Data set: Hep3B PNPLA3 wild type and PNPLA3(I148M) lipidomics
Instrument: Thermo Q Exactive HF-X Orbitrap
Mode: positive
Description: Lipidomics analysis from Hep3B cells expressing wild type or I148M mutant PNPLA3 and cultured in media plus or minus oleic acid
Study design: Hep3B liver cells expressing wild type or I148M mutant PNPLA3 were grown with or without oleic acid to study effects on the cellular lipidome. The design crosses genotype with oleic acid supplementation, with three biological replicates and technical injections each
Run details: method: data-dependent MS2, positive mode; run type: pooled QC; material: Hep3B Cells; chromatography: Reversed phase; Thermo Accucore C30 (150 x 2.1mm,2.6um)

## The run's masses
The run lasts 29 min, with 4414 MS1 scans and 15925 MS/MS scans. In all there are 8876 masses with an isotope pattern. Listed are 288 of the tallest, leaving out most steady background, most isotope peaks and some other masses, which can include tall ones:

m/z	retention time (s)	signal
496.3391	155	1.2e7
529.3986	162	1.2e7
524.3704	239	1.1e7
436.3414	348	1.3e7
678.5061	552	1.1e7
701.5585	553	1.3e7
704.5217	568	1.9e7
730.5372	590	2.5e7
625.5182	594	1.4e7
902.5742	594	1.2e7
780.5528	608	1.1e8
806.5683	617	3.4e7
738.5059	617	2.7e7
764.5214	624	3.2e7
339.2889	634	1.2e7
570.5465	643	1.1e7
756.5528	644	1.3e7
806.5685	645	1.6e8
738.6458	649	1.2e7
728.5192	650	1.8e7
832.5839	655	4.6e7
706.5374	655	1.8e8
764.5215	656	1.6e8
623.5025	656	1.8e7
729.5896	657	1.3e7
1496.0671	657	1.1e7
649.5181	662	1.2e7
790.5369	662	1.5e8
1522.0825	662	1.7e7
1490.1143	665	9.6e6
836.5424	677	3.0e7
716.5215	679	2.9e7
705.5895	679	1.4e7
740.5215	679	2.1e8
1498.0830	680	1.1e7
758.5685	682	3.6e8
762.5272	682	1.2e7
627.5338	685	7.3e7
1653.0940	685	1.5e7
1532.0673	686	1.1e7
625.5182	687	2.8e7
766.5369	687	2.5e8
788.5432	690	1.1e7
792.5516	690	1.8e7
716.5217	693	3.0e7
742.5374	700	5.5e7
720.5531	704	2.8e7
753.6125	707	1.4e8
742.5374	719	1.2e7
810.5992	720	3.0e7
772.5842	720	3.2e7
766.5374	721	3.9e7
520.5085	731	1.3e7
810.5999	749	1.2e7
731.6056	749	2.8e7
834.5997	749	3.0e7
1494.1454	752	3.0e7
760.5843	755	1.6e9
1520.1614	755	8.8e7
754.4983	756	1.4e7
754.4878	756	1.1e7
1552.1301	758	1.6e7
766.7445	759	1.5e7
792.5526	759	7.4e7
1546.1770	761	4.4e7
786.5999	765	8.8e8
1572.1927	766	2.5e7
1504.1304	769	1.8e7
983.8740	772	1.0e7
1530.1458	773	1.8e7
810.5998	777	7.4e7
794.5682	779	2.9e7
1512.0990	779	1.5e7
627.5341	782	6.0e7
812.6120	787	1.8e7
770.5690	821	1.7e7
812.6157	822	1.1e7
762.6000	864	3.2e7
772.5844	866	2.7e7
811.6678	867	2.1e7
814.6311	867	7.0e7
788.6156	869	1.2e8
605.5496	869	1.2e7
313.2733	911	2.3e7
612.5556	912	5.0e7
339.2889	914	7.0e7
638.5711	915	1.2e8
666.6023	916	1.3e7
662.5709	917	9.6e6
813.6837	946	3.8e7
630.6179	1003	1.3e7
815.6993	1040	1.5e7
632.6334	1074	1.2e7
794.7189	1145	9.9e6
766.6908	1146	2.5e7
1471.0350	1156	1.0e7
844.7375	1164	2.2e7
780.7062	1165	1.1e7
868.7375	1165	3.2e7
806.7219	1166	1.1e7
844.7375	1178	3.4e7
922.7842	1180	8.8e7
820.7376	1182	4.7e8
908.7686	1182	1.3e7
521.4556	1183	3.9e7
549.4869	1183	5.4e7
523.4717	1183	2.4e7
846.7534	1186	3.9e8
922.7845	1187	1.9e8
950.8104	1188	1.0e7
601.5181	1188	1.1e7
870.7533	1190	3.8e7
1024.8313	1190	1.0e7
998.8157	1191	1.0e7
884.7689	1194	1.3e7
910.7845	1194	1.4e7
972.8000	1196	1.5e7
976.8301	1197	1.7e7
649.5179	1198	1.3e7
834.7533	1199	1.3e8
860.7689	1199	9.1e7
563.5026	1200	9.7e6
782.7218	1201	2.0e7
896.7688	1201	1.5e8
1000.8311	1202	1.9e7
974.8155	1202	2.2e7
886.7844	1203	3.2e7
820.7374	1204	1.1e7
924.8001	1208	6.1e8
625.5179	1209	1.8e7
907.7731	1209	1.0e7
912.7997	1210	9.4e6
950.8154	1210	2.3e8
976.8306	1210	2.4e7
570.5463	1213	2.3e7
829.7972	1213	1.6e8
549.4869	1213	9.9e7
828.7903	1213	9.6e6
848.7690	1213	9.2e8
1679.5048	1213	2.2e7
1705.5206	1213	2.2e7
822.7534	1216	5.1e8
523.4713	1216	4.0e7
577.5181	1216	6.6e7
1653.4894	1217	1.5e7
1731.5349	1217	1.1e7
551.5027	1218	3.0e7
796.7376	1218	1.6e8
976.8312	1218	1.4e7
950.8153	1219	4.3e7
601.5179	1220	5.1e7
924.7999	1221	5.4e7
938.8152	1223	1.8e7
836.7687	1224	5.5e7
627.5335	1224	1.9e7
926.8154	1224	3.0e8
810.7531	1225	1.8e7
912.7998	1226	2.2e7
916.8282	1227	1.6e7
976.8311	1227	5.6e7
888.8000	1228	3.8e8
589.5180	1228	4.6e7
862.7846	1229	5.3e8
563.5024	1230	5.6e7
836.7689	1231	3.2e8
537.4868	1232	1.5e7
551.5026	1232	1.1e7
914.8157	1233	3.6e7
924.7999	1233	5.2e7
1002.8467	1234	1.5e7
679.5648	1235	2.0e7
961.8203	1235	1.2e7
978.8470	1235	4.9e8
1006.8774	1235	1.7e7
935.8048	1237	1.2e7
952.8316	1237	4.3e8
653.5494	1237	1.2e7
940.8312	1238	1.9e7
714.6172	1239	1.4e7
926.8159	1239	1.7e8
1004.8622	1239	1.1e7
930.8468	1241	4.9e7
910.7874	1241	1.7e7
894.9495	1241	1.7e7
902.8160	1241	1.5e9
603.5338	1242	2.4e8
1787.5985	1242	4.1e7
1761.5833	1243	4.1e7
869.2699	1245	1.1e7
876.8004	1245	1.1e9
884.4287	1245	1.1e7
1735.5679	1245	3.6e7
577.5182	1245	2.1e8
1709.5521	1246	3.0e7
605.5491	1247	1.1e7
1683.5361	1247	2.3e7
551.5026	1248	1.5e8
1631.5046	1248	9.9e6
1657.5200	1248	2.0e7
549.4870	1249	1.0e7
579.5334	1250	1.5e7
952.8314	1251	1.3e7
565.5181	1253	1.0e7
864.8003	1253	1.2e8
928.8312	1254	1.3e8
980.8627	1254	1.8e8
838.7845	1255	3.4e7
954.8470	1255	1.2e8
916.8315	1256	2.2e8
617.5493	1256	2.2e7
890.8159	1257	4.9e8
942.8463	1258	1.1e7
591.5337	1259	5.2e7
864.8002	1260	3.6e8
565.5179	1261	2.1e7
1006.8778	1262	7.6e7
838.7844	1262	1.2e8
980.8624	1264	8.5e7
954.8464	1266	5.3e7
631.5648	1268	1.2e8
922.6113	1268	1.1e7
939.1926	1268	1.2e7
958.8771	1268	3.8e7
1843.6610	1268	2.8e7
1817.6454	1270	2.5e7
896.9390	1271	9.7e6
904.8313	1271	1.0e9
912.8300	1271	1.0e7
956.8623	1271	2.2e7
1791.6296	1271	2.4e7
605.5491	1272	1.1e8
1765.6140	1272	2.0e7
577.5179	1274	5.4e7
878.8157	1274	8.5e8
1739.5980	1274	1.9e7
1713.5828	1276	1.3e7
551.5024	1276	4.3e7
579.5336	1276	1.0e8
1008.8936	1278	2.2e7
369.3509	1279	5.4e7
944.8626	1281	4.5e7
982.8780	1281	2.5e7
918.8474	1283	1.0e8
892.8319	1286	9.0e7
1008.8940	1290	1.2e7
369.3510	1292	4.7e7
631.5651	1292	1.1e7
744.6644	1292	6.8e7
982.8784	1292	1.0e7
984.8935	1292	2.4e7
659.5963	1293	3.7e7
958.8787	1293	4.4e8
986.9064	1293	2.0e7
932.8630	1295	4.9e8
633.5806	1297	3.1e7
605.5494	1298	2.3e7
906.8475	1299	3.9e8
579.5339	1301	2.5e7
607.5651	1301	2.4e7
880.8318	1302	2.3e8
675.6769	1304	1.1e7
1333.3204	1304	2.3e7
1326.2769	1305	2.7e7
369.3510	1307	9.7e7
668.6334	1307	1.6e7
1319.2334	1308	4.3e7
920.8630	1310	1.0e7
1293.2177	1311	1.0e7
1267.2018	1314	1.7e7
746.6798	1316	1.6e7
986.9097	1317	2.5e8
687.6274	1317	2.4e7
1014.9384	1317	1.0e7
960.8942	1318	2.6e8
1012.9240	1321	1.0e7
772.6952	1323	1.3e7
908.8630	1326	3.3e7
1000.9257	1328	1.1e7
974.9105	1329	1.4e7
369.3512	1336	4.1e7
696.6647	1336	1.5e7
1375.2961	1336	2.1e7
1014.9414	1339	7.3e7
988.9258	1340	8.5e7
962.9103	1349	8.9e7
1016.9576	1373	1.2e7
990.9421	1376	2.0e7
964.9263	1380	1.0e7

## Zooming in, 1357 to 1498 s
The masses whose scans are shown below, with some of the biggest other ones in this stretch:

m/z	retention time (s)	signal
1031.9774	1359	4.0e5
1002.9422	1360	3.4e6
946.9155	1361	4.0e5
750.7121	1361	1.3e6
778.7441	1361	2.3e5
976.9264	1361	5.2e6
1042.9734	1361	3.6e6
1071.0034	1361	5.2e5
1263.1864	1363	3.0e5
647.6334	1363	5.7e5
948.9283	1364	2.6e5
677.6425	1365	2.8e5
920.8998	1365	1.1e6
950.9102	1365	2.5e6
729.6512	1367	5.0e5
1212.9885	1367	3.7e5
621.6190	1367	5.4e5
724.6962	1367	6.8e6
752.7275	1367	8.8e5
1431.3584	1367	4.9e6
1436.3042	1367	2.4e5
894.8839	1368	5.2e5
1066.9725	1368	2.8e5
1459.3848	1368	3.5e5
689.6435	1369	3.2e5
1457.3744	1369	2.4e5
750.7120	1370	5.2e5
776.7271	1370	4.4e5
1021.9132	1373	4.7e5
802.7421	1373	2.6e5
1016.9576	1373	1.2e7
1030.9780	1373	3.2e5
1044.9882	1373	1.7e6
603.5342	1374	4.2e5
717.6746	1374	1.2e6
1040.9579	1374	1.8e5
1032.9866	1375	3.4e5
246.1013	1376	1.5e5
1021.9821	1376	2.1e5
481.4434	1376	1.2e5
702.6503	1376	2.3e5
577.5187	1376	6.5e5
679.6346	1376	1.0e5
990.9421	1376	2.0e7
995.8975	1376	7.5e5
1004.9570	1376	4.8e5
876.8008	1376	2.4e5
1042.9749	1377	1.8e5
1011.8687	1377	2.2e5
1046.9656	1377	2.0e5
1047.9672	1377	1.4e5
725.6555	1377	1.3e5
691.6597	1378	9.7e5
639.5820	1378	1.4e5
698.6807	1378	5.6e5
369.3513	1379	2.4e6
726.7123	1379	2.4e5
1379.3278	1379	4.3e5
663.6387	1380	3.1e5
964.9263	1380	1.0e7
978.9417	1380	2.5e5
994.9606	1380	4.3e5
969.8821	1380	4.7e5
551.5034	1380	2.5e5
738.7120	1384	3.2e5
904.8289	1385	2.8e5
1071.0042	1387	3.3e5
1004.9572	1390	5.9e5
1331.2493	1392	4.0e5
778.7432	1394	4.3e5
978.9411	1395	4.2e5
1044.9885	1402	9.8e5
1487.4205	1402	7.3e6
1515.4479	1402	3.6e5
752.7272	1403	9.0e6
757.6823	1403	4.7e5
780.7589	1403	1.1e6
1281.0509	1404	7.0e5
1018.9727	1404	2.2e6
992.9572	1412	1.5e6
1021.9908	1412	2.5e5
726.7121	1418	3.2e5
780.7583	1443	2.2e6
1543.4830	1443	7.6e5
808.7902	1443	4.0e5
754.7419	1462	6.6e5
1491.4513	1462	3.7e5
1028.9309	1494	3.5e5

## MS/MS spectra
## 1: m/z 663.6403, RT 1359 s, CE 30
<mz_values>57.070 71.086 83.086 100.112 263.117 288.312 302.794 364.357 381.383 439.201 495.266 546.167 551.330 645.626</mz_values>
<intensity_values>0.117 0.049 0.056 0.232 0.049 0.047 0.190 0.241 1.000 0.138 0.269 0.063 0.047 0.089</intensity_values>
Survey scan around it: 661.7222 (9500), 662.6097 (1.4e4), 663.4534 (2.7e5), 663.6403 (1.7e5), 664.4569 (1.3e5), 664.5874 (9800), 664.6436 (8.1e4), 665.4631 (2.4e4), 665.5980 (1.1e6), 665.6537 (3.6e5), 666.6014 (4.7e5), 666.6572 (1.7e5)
Best ion formula, uncertain: C42H83N2O3+. Another ion of the same compound would help confirm this. The spectrum may be mixed.

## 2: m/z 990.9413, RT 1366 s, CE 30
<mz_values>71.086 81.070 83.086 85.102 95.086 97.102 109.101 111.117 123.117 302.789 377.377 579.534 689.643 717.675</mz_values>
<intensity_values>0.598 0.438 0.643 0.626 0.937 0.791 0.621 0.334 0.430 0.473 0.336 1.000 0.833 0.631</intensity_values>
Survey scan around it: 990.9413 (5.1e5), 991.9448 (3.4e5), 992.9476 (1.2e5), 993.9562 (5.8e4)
Level 3: TG 60:1 | C63H120O6 | [M+NH4]+.
Peaks:
717.675 C47H89O4+
123.117 C9H15+
111.117 C8H15+
109.101 C8H13+
97.102 C7H13+
95.086 C7H11+
85.102 C6H13+
83.086 C6H11+
81.070 C6H9+
71.086 C5H11+

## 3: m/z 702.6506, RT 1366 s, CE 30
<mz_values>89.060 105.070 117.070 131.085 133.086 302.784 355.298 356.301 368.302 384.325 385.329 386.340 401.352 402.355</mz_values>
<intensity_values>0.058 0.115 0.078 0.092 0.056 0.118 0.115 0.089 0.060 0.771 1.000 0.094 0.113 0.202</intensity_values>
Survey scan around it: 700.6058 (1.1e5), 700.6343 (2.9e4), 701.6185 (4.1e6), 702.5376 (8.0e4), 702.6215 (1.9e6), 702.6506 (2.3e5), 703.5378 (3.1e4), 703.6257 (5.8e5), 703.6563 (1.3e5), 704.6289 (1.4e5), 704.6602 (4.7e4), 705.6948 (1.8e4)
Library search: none. Formula: undetermined. The spectrum may be mixed.

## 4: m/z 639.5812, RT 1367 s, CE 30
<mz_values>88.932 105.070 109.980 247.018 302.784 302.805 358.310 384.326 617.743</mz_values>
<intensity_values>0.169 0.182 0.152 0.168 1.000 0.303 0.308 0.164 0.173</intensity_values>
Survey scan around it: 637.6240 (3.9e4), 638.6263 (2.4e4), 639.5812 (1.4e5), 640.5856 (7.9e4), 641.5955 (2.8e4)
Likely inorganic or metal-containing ion. Confidence 0.65.

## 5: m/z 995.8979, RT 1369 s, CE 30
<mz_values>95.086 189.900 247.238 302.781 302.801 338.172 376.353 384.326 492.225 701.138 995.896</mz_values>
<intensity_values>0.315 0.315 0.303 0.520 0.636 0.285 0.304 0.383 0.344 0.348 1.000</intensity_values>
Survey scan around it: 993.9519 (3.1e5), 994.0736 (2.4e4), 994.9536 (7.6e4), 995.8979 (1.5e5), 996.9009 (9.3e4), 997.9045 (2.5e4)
Elutes with scan 2, and the two masses fit one molecule, C63H120O6, as [M+NH4]+ there and [M+Na]+ here. So this ion is probably C63H120NaO6+.

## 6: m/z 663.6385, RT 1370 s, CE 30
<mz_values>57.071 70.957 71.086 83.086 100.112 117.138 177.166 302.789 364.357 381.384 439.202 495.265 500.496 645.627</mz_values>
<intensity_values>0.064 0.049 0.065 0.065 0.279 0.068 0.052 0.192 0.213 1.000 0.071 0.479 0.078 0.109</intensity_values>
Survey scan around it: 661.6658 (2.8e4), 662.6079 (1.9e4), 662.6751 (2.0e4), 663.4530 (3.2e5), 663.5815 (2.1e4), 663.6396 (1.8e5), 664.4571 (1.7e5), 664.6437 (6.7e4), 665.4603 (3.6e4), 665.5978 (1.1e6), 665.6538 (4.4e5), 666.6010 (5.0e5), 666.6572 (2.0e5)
The ion is C42H83N2O3+. Another ion of the same compound would help confirm this. The spectrum may be mixed.

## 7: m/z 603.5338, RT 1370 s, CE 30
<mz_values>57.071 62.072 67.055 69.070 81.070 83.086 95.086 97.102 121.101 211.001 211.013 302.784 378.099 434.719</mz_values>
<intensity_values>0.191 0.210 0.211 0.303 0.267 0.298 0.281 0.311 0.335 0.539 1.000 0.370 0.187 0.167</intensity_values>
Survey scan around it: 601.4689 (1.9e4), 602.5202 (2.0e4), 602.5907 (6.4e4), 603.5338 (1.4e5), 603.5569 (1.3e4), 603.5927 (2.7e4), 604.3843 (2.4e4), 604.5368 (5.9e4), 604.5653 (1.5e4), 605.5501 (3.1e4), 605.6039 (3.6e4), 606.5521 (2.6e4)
The ion is C39H71O4+.

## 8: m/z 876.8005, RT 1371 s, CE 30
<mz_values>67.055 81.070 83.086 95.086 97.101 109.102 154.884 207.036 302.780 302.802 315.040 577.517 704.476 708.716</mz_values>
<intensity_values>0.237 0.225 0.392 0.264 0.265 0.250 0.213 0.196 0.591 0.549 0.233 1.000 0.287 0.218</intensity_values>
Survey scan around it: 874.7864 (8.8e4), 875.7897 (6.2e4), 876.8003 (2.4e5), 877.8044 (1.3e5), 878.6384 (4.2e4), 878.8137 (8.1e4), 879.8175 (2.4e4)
The ion is C55H106NO6+.

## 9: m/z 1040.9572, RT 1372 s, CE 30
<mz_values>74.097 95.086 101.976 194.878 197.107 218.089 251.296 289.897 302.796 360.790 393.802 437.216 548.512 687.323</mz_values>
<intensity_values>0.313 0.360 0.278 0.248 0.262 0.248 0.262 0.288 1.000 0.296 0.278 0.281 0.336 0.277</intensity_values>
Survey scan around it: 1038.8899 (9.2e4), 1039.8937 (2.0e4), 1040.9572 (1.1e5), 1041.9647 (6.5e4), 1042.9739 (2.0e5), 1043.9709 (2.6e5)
Best ion formula, uncertain: C67H126NO6+. Much of the strong signal is not assigned to this ion.

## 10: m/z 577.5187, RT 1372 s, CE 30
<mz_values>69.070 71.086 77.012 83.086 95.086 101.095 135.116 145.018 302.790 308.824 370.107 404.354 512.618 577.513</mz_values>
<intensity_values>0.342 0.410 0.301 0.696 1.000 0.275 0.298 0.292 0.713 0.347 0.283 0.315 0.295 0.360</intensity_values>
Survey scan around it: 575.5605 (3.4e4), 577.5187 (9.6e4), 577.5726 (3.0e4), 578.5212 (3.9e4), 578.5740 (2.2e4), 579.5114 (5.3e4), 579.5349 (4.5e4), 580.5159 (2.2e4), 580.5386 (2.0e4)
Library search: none. Formula: undetermined.

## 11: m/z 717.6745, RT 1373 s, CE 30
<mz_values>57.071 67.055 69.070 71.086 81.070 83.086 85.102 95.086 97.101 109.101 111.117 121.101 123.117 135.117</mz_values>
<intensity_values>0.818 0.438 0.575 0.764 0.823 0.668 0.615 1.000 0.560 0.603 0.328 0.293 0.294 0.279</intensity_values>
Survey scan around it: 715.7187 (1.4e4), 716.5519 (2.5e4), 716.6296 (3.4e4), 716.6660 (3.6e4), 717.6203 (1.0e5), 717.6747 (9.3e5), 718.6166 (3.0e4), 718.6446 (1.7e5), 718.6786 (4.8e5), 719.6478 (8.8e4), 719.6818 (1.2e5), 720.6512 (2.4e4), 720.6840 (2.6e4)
Ion C47H89O4+, likely [M+H-H2O]+ of C47H90O5; structure open. Confidence 0.82.
Peaks:
135.117 C10H15+
123.117 C9H15+
121.101 C9H13+
111.117 C8H15+
109.101 C8H13+
97.101 C7H13+
95.086 C7H11+
85.102 C6H13+
83.086 C6H11+
81.070 C6H9+
71.086 C5H11+
69.070 C5H9+
67.055 C5H7+
57.071 C4H9+

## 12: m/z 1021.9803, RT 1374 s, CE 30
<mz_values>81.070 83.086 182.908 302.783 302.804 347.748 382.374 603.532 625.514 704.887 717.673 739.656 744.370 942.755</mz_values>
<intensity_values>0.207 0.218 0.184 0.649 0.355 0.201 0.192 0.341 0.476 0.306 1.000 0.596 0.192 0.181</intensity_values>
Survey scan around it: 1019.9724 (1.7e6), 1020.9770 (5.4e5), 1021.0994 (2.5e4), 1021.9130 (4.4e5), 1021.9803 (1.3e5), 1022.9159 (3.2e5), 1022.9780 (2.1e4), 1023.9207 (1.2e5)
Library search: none. Formula: undetermined. The spectrum may be mixed.

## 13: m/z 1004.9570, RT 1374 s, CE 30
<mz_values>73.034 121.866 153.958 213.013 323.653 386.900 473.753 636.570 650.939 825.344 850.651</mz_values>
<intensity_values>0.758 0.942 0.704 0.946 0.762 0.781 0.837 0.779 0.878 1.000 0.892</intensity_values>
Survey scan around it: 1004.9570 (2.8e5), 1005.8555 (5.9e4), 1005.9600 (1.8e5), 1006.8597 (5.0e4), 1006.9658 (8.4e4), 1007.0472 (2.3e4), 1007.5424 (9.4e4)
Best ion formula, uncertain: C64H126NO6+. A better scan would help confirm this. Much of the strong signal is not assigned to this ion.

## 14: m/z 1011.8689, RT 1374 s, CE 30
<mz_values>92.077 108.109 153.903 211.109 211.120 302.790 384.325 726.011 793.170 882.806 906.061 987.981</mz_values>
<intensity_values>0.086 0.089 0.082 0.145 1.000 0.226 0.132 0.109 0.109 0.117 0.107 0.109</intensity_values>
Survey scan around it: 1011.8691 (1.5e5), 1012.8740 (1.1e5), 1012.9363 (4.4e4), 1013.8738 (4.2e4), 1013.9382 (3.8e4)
Comes out with scan 2, and the two masses fit one molecule, C63H120O6, as [M+NH4]+ there and [M+K]+ here. The ion is then C63H120KO6+.

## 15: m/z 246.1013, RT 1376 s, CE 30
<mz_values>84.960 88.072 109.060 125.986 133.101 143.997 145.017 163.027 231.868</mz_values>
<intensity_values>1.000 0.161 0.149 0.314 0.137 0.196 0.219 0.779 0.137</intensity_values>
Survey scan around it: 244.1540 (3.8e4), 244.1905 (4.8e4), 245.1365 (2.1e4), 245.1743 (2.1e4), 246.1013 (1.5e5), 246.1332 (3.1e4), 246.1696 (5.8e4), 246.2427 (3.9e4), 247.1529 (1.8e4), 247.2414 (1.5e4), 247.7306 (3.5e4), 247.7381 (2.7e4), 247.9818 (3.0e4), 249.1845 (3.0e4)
Reads as calcium adduct ion (CaC9H20NO4+). Confidence 0.85.

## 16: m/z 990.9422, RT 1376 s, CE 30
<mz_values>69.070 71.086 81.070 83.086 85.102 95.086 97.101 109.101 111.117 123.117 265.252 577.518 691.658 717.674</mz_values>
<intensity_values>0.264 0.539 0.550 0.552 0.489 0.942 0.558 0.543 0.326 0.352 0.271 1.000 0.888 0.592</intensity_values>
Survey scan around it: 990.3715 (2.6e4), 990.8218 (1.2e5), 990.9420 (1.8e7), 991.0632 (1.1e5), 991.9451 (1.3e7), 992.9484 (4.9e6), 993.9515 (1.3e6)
Lipid: TG 60:1 (C63H120O6, [M+NH4]+).
Peaks:
123.117 C9H15+
111.117 C8H15+
109.101 C8H13+
97.101 C7H13+
95.086 C7H11+
85.102 C6H13+
83.086 C6H11+
81.070 C6H9+
71.086 C5H11+
69.070 C5H9+

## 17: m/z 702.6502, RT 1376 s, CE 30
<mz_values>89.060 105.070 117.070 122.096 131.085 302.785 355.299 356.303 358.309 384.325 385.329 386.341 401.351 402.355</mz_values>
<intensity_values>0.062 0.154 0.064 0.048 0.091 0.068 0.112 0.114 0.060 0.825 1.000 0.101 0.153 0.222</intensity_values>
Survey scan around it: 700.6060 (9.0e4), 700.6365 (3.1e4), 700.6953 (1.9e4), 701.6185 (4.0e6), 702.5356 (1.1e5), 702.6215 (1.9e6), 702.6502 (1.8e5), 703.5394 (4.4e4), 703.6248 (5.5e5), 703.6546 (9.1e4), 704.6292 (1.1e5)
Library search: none. Formula: undetermined. The spectrum may be mixed.

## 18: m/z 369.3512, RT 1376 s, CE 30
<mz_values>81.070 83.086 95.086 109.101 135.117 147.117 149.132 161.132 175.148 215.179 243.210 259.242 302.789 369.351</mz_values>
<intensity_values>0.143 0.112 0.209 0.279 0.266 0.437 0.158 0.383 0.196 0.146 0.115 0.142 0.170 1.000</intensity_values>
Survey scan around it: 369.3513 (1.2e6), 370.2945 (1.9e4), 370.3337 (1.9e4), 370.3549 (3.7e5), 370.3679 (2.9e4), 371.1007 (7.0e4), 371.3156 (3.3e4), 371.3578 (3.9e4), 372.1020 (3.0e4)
[M+H-2H2O]+ of C27H48O2; a weak lead is 5-beta-cholestan-3-beta,6-beta-diol, CC(C)CCCC(C)C1CCC2C3CC(O)C4CC(O)CCC4(C)C3CCC12C or something close to it. Confidence 0.67. Likely class: Steroids and steroid derivatives.
Peaks:
369.351 C27H45+ (precursor)
259.242 C19H31+
215.179 C16H23+
175.148 C13H19+
161.132 C12H17+
149.132 C11H17+
147.117 C11H15+
135.117 C10H15+
109.101 C8H13+
95.086 C7H11+
83.086 C6H11+
81.070 C6H9+

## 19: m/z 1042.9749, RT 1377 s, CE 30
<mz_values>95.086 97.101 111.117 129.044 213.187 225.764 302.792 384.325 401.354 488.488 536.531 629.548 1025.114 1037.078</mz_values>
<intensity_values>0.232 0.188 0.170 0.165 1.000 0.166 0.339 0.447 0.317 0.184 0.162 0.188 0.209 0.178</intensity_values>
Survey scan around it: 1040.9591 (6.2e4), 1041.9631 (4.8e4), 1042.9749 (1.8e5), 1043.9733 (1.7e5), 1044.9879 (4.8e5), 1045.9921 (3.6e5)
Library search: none. Formula: undetermined.

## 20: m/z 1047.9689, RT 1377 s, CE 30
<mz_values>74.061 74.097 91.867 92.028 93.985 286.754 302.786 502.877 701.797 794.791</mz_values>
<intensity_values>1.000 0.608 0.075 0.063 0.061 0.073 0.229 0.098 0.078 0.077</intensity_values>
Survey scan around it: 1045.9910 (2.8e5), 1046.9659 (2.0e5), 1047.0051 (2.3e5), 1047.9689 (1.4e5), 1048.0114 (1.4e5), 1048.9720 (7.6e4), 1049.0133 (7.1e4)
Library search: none. Formula: undetermined.

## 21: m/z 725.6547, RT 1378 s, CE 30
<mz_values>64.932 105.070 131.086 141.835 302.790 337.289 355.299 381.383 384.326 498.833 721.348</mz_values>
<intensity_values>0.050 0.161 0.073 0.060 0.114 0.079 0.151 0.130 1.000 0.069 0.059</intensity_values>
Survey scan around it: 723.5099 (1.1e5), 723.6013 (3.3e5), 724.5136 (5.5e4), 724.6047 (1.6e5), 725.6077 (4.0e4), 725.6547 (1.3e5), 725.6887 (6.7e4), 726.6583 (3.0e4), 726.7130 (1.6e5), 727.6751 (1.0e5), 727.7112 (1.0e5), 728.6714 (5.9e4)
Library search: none. Formula: undetermined.

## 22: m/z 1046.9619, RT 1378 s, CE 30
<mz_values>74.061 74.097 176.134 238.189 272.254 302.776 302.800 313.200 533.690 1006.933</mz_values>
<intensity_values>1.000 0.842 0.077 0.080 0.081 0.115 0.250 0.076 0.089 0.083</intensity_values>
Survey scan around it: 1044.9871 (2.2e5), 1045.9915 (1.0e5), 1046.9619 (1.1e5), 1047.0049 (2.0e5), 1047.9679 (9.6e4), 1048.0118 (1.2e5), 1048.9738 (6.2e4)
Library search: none. Formula: undetermined. The spectrum may be mixed.

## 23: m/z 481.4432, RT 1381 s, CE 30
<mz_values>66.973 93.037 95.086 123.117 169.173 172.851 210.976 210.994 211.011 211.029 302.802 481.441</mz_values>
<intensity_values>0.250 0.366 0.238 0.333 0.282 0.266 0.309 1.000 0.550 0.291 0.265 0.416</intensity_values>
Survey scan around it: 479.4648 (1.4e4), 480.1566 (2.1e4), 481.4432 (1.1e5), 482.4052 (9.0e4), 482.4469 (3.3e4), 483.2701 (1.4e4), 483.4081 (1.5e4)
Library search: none. Formula: undetermined.

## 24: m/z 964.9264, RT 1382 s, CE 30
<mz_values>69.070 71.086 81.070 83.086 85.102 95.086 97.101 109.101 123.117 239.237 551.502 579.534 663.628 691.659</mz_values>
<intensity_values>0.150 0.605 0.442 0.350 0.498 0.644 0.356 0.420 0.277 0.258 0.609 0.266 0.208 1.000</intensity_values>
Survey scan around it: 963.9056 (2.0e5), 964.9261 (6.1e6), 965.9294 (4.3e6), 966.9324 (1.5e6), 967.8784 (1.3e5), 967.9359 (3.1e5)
Lipid: TG 58:0 (C61H118O6, [M+NH4]+). Only the total of carbons and double bonds is known.
Peaks:
239.237 C16H31O+
123.117 C9H15+
109.101 C8H13+
97.101 C7H13+
95.086 C7H11+
85.102 C6H13+
83.086 C6H11+
81.070 C6H9+
71.086 C5H11+
69.070 C5H9+

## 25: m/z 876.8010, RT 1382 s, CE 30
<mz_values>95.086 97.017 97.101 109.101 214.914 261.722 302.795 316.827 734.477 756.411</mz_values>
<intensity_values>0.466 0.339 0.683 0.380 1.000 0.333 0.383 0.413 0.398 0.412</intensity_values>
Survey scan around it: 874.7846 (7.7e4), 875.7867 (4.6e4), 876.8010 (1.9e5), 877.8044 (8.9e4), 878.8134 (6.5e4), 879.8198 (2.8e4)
The ion is C55H106NO6+. A better scan would help confirm this. Much of the strong signal is not assigned to this ion.

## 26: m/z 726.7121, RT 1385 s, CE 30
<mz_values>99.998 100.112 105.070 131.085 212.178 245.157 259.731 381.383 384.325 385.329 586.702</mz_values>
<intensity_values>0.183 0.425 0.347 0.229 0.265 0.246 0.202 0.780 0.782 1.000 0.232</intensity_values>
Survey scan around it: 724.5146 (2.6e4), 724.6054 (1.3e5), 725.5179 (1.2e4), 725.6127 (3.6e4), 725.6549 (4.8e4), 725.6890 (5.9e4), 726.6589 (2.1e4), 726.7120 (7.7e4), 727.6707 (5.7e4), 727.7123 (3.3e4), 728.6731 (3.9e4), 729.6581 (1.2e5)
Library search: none. Formula: undetermined.

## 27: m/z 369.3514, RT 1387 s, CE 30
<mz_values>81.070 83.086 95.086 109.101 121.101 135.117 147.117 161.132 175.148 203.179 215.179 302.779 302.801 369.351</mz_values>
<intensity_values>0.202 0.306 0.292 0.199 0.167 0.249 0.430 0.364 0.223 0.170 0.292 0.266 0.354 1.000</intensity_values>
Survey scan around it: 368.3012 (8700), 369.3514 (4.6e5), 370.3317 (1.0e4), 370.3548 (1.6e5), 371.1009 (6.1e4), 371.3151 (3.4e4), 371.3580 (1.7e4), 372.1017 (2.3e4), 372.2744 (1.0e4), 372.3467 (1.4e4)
The ion is C27H45+. Confidence 1.00. Likely class: Steroids and steroid derivatives.
Ranked candidates:
Cholesterol, CC(C)CCCC(C)C1CCC2C3CC=C4CC(O)CCC4(C)C3CCC12C as [M+H-H2O]+ (16%)
5beta-cholestane-3alpha,7alpha-diol, CC(C)CCCC(C)C1CCC2C3C(O)CC4CC(O)CCC4(C)C3CCC12C as [M+H-2H2O]+ (8%)
CC(C)CCCC(C)C1CCC2C3CCC4CC(O)CC(O)C4(C)C3CCC12C as [M+H-2H2O]+ (8%)
5-beta-cholestan-3-beta,6-beta-diol, CC(C)CCCC(C)C1CCC2C3CC(O)C4CC(O)CCC4(C)C3CCC12C as [M+H-2H2O]+ (8%)
CC(C)CCCC(C)C1CCC2C3C(O)CC4=CCCCC4(C)C3CCC12C as [M+H-H2O]+ (7%)
other (53%)
Peaks:
369.351 C27H45+ (precursor)
215.179 C16H23+
203.179 C15H23+
175.148 C13H19+
161.132 C12H17+
147.117 C11H15+
135.117 C10H15+
121.101 C9H13+
109.101 C8H13+
95.086 C7H11+
83.086 C6H11+
81.070 C6H9+

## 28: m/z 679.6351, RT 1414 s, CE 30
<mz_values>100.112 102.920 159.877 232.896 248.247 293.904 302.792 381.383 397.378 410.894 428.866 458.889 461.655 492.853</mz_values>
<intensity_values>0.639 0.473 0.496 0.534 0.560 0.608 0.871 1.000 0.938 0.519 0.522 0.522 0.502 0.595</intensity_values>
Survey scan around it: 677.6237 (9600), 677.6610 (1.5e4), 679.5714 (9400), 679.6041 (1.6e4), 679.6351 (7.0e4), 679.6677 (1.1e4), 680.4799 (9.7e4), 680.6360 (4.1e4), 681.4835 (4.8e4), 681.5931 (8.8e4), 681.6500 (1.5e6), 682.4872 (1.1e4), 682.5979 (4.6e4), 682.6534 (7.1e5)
Likely inorganic or metal-containing ion. Confidence 0.65.

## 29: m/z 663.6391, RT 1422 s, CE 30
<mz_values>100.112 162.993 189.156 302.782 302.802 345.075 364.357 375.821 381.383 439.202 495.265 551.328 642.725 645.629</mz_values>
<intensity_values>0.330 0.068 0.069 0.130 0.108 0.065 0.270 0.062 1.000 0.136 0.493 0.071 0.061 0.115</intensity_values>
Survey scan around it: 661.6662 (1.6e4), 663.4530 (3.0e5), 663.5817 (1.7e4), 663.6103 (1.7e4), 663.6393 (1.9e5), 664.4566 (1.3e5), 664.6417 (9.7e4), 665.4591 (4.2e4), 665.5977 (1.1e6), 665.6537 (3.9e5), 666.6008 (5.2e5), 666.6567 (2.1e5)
The ion is C42H83N2O3+. Another ion of the same compound would help confirm this. The spectrum may be mixed.

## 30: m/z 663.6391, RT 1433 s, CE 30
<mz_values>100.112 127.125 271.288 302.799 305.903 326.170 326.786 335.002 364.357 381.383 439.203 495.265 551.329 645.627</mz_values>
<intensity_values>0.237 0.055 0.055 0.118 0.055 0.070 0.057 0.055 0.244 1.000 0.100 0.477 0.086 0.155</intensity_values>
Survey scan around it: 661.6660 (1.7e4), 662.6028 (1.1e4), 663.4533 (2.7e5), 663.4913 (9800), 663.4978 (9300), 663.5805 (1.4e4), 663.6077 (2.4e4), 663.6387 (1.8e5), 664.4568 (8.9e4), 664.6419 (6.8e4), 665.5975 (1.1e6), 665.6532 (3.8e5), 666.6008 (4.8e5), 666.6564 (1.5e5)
The ion is C42H83N2O3+. Another ion of the same compound would help confirm this. The spectrum may be mixed.

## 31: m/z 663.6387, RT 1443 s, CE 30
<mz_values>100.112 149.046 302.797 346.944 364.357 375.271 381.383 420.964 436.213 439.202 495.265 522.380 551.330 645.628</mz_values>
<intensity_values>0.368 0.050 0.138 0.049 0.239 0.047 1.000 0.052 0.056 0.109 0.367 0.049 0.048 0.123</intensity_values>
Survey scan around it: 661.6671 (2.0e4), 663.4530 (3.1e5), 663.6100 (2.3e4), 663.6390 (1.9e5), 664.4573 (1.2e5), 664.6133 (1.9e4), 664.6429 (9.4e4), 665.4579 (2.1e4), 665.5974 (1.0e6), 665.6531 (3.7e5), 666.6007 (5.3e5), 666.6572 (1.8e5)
The ion is C42H83N2O3+. Another ion of the same compound would help confirm this. The spectrum may be mixed.

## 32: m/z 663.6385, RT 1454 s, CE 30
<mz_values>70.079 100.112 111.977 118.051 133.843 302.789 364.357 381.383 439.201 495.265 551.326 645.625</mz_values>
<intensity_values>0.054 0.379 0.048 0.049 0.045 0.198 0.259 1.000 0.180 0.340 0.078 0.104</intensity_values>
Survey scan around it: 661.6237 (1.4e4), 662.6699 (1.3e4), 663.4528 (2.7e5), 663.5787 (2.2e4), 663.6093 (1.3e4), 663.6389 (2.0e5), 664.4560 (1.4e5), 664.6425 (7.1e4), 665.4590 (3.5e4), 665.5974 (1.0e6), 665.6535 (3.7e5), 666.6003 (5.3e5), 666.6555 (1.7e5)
The ion is C42H83N2O3+. Another ion of the same compound would help confirm this. The spectrum may be mixed.

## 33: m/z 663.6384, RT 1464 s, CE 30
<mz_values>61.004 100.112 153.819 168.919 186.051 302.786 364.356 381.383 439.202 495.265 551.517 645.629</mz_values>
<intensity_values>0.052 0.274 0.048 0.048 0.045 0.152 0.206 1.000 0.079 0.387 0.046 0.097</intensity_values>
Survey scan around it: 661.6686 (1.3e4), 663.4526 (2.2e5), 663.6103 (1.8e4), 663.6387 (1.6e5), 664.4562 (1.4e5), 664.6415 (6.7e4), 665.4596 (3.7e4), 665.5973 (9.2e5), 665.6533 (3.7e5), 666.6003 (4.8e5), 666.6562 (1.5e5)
The ion is C42H83N2O3+. Another ion of the same compound would help confirm this. The spectrum may be mixed.

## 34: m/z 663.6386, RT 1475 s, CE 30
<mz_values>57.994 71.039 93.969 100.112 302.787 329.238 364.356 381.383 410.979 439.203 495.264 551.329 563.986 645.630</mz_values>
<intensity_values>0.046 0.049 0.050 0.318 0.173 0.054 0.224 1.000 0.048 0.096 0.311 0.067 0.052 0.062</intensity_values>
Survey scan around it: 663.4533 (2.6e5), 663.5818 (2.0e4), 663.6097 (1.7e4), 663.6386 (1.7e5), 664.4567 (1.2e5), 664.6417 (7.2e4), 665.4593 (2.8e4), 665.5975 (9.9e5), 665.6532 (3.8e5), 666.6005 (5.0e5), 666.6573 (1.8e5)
The ion is C42H83N2O3+. Another ion of the same compound would help confirm this. The spectrum may be mixed.

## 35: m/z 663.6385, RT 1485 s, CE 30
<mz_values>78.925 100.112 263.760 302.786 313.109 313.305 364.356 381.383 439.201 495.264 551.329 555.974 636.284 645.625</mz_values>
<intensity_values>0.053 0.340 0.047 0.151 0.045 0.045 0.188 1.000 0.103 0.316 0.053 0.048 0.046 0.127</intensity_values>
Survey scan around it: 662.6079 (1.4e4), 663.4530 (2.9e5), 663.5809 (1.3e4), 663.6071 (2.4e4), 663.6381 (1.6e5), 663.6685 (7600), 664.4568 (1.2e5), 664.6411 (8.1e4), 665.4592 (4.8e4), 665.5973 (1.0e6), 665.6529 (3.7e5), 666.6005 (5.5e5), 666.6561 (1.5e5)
The ion is C42H83N2O3+. Another ion of the same compound would help confirm this. The spectrum may be mixed.

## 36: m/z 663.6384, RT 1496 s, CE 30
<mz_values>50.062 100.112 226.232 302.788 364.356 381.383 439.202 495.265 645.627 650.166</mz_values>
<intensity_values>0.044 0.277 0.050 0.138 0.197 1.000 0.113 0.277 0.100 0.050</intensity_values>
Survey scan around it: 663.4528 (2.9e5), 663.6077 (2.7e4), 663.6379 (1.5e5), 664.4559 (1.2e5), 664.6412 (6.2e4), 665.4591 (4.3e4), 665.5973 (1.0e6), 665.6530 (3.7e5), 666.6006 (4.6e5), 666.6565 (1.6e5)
The ion is C42H83N2O3+. Another ion of the same compound would help confirm this. The spectrum may be mixed.

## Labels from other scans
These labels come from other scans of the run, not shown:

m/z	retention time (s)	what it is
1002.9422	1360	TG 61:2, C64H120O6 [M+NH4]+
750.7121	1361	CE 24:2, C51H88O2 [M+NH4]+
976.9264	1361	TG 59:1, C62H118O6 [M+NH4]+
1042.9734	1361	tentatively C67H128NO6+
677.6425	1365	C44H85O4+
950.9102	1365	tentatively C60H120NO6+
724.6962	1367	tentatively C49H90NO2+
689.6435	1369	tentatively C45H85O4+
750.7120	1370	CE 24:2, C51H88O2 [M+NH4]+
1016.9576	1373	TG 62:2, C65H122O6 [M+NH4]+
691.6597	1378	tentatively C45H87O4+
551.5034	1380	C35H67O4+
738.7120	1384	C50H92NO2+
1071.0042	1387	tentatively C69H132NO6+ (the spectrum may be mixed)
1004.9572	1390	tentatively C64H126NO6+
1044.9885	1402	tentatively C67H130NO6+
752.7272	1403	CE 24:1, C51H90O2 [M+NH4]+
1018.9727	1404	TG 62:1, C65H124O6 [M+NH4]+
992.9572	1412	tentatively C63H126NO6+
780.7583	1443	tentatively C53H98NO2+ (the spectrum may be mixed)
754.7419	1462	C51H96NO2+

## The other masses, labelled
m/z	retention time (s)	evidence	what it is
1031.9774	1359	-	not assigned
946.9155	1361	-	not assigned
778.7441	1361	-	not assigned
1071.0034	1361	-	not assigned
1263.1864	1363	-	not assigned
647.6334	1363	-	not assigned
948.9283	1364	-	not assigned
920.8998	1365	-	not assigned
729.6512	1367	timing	probably [M+Na]+ of the molecule that gives 724.6962 (tentatively C49H86O2)
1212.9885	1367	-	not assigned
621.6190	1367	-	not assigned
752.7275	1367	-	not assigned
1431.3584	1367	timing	probably [2M+NH4]+ of the molecule that gives 724.6962 (tentatively C49H86O2)
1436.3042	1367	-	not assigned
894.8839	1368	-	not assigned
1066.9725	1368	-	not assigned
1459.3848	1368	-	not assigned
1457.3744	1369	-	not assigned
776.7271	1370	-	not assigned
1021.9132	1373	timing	probably [M+Na]+ of the molecule that gives 1016.9576 (TG 62:2)
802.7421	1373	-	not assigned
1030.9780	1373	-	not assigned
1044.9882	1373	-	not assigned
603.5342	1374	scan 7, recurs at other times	probably C39H71O4+ (perhaps background, or a peak's tail)
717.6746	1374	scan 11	probably C47H90O5 [M+H-H2O]+
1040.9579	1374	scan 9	tentatively C67H126NO6+ (the spectrum may be mixed)
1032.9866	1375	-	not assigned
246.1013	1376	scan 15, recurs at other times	probably a calcium adduct ion (perhaps background, or a peak's tail)
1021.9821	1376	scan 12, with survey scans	probably an isotope peak of 1016.9576
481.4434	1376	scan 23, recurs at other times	not assigned (perhaps background, or a peak's tail)
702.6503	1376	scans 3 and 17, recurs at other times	not assigned (perhaps background, or a peak's tail)
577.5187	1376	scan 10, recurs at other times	not assigned (perhaps background, or a peak's tail)
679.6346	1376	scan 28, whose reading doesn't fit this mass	not assigned
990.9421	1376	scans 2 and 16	TG 60:1, C63H120O6 [M+NH4]+
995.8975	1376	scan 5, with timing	probably [M+Na]+ of the molecule that gives 990.9421 (TG 60:1)
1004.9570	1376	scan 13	tentatively C64H126NO6+ (the spectrum may be mixed)
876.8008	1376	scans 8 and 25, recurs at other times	probably C55H106NO6+ (perhaps background, or a peak's tail)
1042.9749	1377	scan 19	not assigned
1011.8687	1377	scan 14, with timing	probably [M+K]+ of the molecule that gives 990.9421 (TG 60:1)
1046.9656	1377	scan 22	not assigned
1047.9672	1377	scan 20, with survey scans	probably an isotope peak of 1046.9656
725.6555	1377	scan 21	not assigned
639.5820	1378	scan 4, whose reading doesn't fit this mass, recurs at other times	not assigned (perhaps background, or a peak's tail)
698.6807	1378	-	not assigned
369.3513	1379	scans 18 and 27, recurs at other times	tentatively 5-beta-cholestan-3-beta,6-beta-diol or an isomer, C27H48O2 [M+H-2H2O]+ (perhaps background, or a peak's tail)
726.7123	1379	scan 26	not assigned
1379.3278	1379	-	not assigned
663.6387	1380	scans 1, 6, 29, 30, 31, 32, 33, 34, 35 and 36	tentatively C42H83N2O3+ (the spectrum may be mixed)
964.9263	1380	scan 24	TG 58:0, C61H118O6 [M+NH4]+
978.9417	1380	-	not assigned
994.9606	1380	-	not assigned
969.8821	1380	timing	probably [M+Na]+ of the molecule that gives 964.9263 (TG 58:0)
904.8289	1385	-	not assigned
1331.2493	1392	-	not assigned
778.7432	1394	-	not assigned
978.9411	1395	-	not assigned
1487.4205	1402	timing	probably [2M+NH4]+ of the molecule that gives 752.7272 (CE 24:1)
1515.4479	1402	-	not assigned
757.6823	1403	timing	probably [M+Na]+ of the molecule that gives 752.7272 (CE 24:1)
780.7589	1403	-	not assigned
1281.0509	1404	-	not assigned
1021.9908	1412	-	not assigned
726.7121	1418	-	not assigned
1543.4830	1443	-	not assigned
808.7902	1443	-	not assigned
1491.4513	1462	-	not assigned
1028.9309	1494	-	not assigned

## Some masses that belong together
- At 1367 s, 3 masses probably come from one molecule, C49H86O2: 724.6962 [M+NH4]+, 729.6512 [M+Na]+ and 1431.3584 [2M+NH4]+.
- At 1373 s, 2 masses probably come from one molecule, TG 62:2 (C65H122O6): 1016.9576 [M+NH4]+ and 1021.9132 [M+Na]+.
- At 1376 s, 3 masses probably come from one molecule, TG 60:1 (C63H120O6): 990.9421 [M+NH4]+, 995.8975 [M+Na]+ and 1011.8687 [M+K]+.
- At 1380 s, 2 masses probably come from one molecule, TG 58:0 (C61H118O6): 964.9263 [M+NH4]+ and 969.8821 [M+Na]+.
- At 1403 s, 3 masses probably come from one molecule, CE 24:1 (C51H90O2): 752.7272 [M+NH4]+, 757.6823 [M+Na]+ and 1487.4205 [2M+NH4]+.